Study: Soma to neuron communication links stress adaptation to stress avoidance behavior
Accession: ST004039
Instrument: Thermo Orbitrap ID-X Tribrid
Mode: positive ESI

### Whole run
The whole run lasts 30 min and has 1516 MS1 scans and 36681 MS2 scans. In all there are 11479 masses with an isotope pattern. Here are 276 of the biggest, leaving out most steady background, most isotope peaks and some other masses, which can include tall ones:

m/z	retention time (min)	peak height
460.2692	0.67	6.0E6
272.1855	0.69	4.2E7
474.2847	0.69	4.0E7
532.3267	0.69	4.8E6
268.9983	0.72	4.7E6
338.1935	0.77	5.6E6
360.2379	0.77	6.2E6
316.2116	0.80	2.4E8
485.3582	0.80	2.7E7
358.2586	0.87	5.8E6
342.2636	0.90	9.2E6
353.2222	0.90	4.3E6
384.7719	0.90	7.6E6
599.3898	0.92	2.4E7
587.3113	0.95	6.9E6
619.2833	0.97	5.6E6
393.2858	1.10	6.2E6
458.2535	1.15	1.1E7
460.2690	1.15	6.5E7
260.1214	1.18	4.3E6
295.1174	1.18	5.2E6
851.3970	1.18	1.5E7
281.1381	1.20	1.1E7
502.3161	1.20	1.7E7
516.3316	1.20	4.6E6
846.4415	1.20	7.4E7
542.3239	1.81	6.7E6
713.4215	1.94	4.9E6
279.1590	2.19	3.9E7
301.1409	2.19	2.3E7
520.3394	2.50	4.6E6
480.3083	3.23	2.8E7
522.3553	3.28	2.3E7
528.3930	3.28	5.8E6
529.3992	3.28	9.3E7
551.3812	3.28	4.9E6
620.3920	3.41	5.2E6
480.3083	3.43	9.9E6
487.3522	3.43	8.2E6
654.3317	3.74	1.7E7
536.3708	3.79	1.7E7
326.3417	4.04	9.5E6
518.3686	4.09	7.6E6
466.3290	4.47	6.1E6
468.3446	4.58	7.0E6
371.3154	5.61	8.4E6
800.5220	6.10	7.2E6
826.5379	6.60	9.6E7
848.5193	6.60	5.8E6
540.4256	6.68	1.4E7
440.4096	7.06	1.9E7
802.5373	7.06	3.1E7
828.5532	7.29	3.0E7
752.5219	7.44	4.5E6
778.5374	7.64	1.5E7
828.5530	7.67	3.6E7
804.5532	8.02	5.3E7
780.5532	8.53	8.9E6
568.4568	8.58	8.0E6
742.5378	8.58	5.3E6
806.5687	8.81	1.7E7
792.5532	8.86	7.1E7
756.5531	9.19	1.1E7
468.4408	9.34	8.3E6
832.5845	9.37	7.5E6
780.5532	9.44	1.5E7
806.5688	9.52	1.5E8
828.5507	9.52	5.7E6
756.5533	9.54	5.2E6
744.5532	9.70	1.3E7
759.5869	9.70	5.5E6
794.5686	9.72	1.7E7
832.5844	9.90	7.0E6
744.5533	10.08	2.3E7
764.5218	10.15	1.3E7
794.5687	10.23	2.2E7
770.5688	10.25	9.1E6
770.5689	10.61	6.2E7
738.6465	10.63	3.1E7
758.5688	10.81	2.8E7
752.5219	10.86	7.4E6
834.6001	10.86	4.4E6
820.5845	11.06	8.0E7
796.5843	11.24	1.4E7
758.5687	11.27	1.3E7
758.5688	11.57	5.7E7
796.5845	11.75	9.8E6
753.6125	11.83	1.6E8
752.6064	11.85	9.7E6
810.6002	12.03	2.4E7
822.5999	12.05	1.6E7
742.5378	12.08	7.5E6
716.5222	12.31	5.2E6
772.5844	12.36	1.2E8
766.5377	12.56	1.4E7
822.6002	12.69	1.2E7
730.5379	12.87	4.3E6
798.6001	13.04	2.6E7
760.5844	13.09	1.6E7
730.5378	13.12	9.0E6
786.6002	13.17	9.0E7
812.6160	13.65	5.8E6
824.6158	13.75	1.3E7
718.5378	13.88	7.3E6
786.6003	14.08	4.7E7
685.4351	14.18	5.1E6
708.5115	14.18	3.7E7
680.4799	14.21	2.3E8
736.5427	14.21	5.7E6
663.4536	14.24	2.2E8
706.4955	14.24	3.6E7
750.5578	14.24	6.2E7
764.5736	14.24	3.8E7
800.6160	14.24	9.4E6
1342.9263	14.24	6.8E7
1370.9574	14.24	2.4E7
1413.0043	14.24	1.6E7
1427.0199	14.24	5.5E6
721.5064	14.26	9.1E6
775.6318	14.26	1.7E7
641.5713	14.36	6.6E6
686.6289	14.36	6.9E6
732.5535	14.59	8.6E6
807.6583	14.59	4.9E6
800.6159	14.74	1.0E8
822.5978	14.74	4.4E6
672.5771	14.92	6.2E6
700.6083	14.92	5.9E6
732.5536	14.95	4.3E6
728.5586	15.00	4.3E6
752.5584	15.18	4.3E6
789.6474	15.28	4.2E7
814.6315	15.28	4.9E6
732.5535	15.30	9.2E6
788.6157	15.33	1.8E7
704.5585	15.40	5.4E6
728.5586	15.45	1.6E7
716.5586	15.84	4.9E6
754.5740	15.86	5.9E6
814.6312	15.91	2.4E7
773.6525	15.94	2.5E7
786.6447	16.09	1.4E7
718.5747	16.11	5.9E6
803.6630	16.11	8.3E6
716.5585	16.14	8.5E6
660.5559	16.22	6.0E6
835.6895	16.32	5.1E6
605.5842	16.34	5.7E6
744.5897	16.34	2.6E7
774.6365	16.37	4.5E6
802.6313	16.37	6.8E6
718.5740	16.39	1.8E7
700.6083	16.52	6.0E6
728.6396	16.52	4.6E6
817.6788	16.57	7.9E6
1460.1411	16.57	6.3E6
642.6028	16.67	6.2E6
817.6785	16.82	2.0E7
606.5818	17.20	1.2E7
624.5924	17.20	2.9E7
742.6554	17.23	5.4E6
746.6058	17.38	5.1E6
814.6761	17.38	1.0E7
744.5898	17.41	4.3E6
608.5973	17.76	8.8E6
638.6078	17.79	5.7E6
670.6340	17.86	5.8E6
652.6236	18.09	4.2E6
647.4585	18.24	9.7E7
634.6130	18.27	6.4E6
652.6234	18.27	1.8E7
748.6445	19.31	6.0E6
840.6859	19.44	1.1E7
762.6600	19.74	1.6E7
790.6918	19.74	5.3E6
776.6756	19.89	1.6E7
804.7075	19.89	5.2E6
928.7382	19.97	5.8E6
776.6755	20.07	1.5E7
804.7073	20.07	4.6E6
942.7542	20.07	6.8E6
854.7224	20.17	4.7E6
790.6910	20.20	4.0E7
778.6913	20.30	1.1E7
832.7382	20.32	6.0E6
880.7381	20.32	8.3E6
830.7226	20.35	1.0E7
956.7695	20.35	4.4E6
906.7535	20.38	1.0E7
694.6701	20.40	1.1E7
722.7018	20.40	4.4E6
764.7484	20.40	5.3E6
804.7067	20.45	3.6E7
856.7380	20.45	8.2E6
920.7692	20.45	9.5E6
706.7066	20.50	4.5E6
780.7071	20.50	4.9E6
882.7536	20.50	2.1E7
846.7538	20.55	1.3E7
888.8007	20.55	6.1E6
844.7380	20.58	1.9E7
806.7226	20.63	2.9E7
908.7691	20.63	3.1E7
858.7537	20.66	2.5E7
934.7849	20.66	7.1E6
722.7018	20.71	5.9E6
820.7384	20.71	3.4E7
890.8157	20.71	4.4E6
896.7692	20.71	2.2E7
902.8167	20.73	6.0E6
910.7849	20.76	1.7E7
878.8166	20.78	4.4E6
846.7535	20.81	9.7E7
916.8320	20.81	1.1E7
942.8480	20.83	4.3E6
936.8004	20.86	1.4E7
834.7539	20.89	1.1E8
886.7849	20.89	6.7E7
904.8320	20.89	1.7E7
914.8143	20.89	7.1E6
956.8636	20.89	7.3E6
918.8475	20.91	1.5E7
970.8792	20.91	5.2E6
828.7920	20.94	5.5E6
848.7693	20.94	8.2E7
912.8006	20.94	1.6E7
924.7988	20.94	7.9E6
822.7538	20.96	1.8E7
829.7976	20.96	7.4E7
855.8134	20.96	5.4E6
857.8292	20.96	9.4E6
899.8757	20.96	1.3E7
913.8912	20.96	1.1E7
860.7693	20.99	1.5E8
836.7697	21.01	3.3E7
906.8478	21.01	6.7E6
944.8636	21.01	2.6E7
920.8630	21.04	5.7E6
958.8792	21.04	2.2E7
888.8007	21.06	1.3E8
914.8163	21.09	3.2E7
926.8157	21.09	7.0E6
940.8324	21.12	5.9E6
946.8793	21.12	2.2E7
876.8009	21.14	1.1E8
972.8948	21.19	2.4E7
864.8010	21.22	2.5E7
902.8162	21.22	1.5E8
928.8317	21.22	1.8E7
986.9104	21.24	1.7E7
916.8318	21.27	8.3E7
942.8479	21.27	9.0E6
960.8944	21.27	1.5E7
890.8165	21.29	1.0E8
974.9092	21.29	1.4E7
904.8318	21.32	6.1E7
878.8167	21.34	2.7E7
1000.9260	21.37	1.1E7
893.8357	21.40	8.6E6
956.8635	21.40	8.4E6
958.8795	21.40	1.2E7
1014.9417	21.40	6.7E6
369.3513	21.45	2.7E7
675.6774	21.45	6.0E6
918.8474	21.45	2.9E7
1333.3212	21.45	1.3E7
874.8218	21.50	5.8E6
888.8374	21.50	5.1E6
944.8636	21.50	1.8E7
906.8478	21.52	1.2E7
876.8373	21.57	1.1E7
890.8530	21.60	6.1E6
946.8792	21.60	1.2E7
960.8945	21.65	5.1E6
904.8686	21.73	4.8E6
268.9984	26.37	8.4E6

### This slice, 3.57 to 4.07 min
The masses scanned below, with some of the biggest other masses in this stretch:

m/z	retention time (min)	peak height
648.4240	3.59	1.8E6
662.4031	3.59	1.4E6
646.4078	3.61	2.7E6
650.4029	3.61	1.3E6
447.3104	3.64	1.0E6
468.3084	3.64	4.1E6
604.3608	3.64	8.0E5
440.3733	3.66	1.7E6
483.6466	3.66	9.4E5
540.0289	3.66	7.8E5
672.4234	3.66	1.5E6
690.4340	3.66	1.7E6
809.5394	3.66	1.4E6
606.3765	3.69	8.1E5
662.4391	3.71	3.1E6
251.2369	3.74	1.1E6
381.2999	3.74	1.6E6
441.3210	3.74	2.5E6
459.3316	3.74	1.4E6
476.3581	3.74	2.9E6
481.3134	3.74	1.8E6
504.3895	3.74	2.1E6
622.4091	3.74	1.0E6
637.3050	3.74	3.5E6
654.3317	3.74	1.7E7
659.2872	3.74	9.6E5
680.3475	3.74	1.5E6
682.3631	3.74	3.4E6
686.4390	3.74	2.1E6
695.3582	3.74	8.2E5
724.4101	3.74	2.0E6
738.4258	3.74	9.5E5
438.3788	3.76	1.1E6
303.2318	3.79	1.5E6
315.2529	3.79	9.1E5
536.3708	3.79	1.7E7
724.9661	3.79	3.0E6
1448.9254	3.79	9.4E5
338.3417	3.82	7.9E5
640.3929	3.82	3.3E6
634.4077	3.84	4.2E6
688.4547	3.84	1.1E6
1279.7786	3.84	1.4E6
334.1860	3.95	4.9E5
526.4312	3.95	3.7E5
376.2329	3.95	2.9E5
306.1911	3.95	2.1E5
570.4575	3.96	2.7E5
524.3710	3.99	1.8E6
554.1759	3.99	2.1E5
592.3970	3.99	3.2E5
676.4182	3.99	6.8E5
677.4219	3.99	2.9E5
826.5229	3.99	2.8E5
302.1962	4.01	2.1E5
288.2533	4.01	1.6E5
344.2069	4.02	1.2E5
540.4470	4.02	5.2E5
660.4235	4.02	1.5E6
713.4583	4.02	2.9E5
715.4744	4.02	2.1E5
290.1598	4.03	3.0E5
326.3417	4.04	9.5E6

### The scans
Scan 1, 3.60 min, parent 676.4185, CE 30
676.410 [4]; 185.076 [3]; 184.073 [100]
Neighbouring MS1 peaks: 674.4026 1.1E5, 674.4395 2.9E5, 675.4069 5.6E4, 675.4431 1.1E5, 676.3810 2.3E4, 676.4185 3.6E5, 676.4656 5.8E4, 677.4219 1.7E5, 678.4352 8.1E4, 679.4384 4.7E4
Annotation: Probably PC 26:3;O2, C34H62NO10P, as [M+H]+. Confidence 0.87.
Fragment ions: 184.073: C5H15NO4P+ | 676.410: precursor

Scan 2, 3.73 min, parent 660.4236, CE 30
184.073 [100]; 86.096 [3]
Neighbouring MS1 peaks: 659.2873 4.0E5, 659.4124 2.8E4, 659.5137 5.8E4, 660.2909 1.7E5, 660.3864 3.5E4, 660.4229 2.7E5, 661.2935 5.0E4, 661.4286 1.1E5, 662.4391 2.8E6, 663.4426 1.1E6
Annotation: A weak lead: PS O-28:3, C34H62NO9P, [M+H]+. A better scan would help confirm this. Confidence 0.67.
Fragment ions: 184.073: C5H15NO4P+

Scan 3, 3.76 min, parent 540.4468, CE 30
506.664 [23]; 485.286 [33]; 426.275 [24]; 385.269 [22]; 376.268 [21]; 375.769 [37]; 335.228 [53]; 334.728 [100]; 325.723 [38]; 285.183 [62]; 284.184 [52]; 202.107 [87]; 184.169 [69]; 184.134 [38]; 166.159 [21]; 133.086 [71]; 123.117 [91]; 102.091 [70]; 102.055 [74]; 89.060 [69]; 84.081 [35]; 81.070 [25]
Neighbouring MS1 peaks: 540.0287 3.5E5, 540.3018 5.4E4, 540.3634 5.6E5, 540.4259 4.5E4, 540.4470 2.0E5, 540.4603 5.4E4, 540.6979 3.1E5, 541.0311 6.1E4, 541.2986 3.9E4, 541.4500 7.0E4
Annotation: The ion is C28H62NO8+. Confidence 0.97. Likely class: Organooxygen compounds. A better scan would help confirm this. The spectrum may be mixed.
Fragment ions: 81.070: C6H9+ | 123.117: C9H15+ | 166.159: C11H20N+ | 184.134: C10H18NO2+ | 184.169: C11H22NO+ | 202.107: C9H16NO4+ | 284.184: C15H26NO4+

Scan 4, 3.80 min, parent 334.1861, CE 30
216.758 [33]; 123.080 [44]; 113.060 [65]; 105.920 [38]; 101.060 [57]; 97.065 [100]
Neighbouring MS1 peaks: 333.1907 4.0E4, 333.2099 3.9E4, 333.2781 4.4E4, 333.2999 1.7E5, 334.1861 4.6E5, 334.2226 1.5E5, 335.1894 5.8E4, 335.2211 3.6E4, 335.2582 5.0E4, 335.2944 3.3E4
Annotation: The ion is C15H28NO7+. A better scan would help confirm this. Confidence 0.92.
Fragment ions: 97.065: C6H9O+ | 101.060: C5H9O2+ | 113.060: C6H9O2+ | 123.080: C8H11O+

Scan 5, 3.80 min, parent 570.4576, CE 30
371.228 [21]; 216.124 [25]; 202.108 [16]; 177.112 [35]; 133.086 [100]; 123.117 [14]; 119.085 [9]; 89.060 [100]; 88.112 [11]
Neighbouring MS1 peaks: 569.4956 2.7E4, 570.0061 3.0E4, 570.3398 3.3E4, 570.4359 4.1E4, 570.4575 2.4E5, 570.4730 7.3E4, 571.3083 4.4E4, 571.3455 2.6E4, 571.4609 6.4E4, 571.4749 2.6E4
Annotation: The ion is C29H64NO9+. Confidence 0.97.
Fragment ions: 89.060: C4H9O2+ | 119.085: C9H11+ | 123.117: C9H15+ | 133.086: C6H13O3+ | 177.112: C8H17O4+ | 202.108: C9H16NO4+ | 216.124: C10H18NO4+

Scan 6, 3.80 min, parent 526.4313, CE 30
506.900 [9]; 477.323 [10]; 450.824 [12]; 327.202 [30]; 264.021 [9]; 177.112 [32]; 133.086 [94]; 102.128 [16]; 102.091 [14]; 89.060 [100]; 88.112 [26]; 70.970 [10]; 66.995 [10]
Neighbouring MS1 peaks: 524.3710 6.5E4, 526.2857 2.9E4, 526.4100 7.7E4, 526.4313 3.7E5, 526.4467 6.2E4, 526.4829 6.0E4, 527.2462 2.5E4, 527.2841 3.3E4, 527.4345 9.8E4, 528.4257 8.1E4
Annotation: The ion is C27H60NO8+. Confidence 0.99.
Fragment ions: 327.202: C14H31O8+

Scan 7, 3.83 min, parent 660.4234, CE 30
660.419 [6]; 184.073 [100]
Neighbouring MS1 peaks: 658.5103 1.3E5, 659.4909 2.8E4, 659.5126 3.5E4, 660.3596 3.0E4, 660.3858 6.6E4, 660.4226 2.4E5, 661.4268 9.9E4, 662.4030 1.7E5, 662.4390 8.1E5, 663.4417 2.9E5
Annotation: A weak lead: PS O-28:3, C34H62NO9P, [M+H]+. A better scan would help confirm this. Confidence 0.67.
Fragment ions: 184.073: C5H15NO4P+ | 660.419: precursor

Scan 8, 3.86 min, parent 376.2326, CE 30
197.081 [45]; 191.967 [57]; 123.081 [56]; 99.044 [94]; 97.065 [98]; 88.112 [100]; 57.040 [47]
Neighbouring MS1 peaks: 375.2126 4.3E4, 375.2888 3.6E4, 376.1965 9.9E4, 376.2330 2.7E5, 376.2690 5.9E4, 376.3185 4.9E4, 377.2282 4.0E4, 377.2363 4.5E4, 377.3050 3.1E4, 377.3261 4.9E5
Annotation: Tentative composition C18H34NO7+. A better scan would help confirm this. Confidence 0.70.
Fragment ions: 88.112: C5H14N+ | 97.065: C6H9O+ | 99.044: C5H7O2+ | 123.081: C8H11O+ | 197.081: C10H13O4+

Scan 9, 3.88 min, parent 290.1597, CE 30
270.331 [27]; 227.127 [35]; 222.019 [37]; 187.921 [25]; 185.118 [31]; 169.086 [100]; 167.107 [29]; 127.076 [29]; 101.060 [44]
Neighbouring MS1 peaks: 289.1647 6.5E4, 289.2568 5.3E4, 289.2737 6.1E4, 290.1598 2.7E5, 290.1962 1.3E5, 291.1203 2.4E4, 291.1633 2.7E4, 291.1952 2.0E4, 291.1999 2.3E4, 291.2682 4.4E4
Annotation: Likely formula C13H20O6 ([M+NH4]+, ion C13H24NO6+). Confidence 0.83.
Fragment ions: 101.060: C5H9O2+ | 127.076: C7H11O2+ | 167.107: C10H15O2+ | 169.086: C9H13O3+ | 185.118: C10H17O3+ | 227.127: C12H19O4+

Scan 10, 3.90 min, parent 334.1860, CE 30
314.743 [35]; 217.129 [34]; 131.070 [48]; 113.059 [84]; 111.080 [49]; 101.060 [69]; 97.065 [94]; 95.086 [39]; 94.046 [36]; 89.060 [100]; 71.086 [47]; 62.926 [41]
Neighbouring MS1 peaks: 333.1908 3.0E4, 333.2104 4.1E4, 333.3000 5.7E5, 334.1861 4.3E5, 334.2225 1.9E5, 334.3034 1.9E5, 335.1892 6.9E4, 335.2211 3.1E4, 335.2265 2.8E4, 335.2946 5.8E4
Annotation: Tentative composition C15H28NO7+. A better scan would help confirm this. Confidence 0.73.
Fragment ions: 71.086: C5H11+ | 89.060: C4H9O2+ | 95.086: C7H11+ | 97.065: C6H9O+ | 101.060: C5H9O2+ | 111.080: C7H11O+ | 113.059: C6H9O2+ | 131.070: C6H11O3+

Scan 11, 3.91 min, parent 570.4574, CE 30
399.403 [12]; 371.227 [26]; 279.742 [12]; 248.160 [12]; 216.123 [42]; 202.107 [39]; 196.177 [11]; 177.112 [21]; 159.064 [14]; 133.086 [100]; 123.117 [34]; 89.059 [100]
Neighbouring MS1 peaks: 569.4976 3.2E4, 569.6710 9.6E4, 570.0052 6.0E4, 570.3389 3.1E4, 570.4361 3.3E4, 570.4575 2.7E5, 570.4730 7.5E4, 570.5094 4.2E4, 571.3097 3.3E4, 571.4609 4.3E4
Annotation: The ion is C29H64NO9+. A better scan would help confirm this. Confidence 0.95. The spectrum may be mixed.
Fragment ions: 89.059: C4H9O2+ | 123.117: C9H15+ | 133.086: C6H13O3+ | 159.064: C7H11O4+ | 177.112: C8H17O4+ | 202.107: C9H16NO4+ | 216.123: C10H18NO4+ | 371.227: C16H35O9+

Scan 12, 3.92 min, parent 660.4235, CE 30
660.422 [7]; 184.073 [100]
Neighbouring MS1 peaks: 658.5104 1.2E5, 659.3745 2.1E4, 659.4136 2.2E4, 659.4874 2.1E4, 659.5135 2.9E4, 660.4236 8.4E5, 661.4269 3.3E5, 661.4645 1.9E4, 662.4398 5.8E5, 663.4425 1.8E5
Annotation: A weak lead: PS O-28:3, C34H62NO9P, [M+H]+. A better scan would help confirm this. Confidence 0.67.
Fragment ions: 184.073: C5H15NO4P+ | 660.422: precursor

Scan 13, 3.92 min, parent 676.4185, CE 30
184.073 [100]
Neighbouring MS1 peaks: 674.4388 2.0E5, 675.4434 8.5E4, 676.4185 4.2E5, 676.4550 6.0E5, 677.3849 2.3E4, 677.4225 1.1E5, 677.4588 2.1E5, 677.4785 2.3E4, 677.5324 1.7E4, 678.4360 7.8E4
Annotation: Probably PC 26:3;O2, C34H62NO10P, as [M+H]+. Confidence 0.87. The spectrum may be mixed.
Fragment ions: 184.073: C5H15NO4P+

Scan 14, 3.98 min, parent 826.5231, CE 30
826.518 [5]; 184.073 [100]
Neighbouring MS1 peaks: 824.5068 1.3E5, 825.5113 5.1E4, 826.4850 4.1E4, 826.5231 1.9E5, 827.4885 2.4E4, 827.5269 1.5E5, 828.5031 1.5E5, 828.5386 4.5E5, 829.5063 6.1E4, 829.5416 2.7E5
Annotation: Tentative composition C44H77NO11P+. Confidence 0.57.
Fragment ions: 184.073: C5H15NO4P+ | 826.518: precursor

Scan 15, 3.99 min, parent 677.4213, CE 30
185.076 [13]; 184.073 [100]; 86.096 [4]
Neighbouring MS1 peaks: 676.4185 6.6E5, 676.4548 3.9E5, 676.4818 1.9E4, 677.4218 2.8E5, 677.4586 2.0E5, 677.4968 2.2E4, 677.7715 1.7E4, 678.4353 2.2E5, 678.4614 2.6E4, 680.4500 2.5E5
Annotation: Probably PC 26:3;O2, C34H62NO10P, as [M+H]+. What was isolated is the M+1 isotope of that ion. Confidence 0.80.

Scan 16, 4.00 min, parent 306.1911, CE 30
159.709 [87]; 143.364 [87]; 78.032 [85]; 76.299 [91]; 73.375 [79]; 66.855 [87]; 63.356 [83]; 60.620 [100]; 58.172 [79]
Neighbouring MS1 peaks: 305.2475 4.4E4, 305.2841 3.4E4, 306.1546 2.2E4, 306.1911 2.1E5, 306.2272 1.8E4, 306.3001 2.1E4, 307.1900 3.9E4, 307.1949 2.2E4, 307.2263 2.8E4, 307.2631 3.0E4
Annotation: The ion is C14H28NO6+. A better scan would help confirm this. Much of the strong signal is not assigned to this ion.

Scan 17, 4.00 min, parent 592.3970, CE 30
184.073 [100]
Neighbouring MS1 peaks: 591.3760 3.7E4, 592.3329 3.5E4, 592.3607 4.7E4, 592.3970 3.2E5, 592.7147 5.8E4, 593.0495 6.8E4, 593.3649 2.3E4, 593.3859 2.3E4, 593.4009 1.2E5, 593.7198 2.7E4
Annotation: Probably PC 22:1, C30H58NO8P, as [M+H]+. Confidence 0.84.
Fragment ions: 184.073: C5H15NO4P+

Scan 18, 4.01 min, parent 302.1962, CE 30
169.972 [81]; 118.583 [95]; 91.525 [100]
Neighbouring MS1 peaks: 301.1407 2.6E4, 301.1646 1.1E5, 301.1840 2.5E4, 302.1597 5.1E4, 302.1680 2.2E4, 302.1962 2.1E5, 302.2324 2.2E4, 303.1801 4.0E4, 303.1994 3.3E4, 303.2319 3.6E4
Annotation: The ion is C15H28NO5+. A better scan would help confirm this. Much of the strong signal is not assigned to this ion.

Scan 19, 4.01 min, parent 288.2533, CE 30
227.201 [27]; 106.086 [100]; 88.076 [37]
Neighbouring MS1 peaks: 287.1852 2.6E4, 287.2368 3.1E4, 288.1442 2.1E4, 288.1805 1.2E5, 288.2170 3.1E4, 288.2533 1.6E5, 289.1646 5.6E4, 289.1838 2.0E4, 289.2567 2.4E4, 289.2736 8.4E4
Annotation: Lauryl diethanolamide, CCCCCCCCCCCC(=O)N(CCO)CCO or a close isomer (C16H33NO3, [M+H]+). Confidence 0.99. The spectrum may be mixed.
Fragment ions: 88.076: C4H10NO+ | 106.086: C4H12NO2+
Structure candidates for C16H33NO3 [M+H]+, most likely first: Lauryl diethanolamide, CCCCCCCCCCCC(=O)N(CCO)CCO, p=0.16 | other, p=0.84

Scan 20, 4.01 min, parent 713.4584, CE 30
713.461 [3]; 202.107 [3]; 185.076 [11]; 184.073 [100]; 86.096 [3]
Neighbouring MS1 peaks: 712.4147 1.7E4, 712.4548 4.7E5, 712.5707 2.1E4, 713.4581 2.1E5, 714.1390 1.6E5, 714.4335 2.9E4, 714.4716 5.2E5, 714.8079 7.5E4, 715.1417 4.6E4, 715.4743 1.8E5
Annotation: A weak lead: PS O-32:5, C38H66NO9P, [M+H]+. What was isolated is the M+1 isotope of that ion. Confidence 0.60.

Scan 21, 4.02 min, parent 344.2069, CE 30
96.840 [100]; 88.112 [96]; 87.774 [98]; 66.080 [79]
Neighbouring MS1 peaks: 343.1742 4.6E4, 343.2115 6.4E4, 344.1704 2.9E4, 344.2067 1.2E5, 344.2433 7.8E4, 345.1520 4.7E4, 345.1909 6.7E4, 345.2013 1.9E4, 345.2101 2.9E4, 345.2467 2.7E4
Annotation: Tentative composition C17H30NO6+. This ion alone may not settle the call. Much of the strong signal is not assigned to this ion. The spectrum may be mixed.

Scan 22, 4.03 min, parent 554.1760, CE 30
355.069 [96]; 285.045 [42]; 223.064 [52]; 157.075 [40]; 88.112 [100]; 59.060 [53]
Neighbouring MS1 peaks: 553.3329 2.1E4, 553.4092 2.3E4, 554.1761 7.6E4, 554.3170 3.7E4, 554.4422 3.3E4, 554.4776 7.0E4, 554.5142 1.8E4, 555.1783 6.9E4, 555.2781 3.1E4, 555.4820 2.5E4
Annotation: Reads as siloxane background ion. Confidence 0.95. The spectrum may be mixed.

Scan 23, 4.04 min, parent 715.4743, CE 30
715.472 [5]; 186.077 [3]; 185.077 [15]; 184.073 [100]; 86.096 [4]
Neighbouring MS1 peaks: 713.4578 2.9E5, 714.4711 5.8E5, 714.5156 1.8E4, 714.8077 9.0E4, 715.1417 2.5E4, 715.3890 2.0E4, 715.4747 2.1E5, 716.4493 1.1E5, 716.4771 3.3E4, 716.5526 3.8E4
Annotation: Tentative composition C38H69NO9P+. Confidence 0.86. Likely class: Glycerophospholipids. What was isolated is the M+1 isotope of that ion.

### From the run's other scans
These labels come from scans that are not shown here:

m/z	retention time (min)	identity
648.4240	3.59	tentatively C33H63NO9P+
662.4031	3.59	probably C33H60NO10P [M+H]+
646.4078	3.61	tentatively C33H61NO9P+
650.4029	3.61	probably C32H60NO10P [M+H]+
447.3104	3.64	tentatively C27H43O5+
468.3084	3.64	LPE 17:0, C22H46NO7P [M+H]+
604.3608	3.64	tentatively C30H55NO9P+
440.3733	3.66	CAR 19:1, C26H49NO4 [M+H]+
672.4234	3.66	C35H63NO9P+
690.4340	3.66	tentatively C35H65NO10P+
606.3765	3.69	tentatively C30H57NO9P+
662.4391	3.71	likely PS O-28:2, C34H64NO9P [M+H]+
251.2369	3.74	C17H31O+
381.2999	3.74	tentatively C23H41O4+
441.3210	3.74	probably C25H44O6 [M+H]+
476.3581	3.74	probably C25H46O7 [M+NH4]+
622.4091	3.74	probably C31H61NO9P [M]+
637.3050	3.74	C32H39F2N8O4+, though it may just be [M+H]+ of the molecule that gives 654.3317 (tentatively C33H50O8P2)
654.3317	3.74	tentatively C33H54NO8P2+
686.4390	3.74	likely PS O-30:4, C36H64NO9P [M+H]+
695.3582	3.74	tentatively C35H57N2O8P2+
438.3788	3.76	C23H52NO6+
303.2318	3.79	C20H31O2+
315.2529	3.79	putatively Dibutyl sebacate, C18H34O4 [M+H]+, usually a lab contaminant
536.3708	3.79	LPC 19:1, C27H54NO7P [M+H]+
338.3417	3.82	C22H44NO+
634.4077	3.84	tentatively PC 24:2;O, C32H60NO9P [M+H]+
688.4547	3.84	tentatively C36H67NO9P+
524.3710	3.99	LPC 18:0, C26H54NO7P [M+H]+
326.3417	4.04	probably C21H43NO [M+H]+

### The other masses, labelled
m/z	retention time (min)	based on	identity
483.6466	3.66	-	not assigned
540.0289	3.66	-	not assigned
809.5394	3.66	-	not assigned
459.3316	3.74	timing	probably [M+H]+ of the molecule that gives 476.3581 (C25H46O7)
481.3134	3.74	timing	probably [M+Na]+ of the molecule that gives 476.3581 (C25H46O7)
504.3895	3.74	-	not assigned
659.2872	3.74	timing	probably [M+Na]+ of the molecule that gives 654.3317 (tentatively C33H50O8P2)
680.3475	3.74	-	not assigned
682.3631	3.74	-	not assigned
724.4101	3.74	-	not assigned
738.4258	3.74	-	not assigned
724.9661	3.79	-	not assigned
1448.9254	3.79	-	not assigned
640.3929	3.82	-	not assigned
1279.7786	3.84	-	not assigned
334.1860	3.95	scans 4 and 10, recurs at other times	probably C15H28NO7+ (perhaps background, or a peak's tail)
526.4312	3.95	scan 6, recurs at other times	C27H60NO8+ (perhaps background, or a peak's tail)
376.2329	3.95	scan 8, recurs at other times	tentatively C18H34NO7+ (perhaps background, or a peak's tail)
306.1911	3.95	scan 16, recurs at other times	probably C14H28NO6+ (the spectrum may be mixed) (perhaps background, or a peak's tail)
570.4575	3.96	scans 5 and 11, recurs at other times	C29H64NO9+ (perhaps background, or a peak's tail)
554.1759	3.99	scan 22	probably a siloxane background ion
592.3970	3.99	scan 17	likely PC 22:1, C30H58NO8P [M+H]+
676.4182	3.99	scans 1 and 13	likely PC 26:3;O2, C34H62NO10P [M+H]+
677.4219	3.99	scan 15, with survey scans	probably an isotope peak of 676.4182
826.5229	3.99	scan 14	tentatively C44H77NO11P+
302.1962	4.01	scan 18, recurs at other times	probably C15H28NO5+ (the spectrum may be mixed) (perhaps background, or a peak's tail)
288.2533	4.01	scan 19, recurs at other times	Lauryl diethanolamide or an isomer, C16H33NO3 [M+H]+ (the spectrum may be mixed), usually a lab contaminant (perhaps background, or a peak's tail)
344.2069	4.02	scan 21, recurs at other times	tentatively C17H30NO6+ (the spectrum may be mixed) (perhaps background, or a peak's tail)
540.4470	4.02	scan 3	probably C28H62NO8+ (the spectrum may be mixed)
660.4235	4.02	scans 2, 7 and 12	tentatively PS O-28:3, C34H62NO9P [M+H]+
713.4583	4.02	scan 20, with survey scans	probably an isotope peak of 712.4548
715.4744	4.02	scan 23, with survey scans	probably an isotope peak of 714.4712
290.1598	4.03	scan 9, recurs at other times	probably C13H20O6 [M+NH4]+ (perhaps background, or a peak's tail)

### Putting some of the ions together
- At 3.74 min, 3 masses probably come from one molecule, C25H46O7: 476.3581 [M+NH4]+, 459.3316 [M+H]+ and 481.3134 [M+Na]+.
- At 3.74 min, 2 masses probably come from one molecule, C33H50O8P2: 654.3317 [M+NH4]+ and 659.2872 [M+Na]+.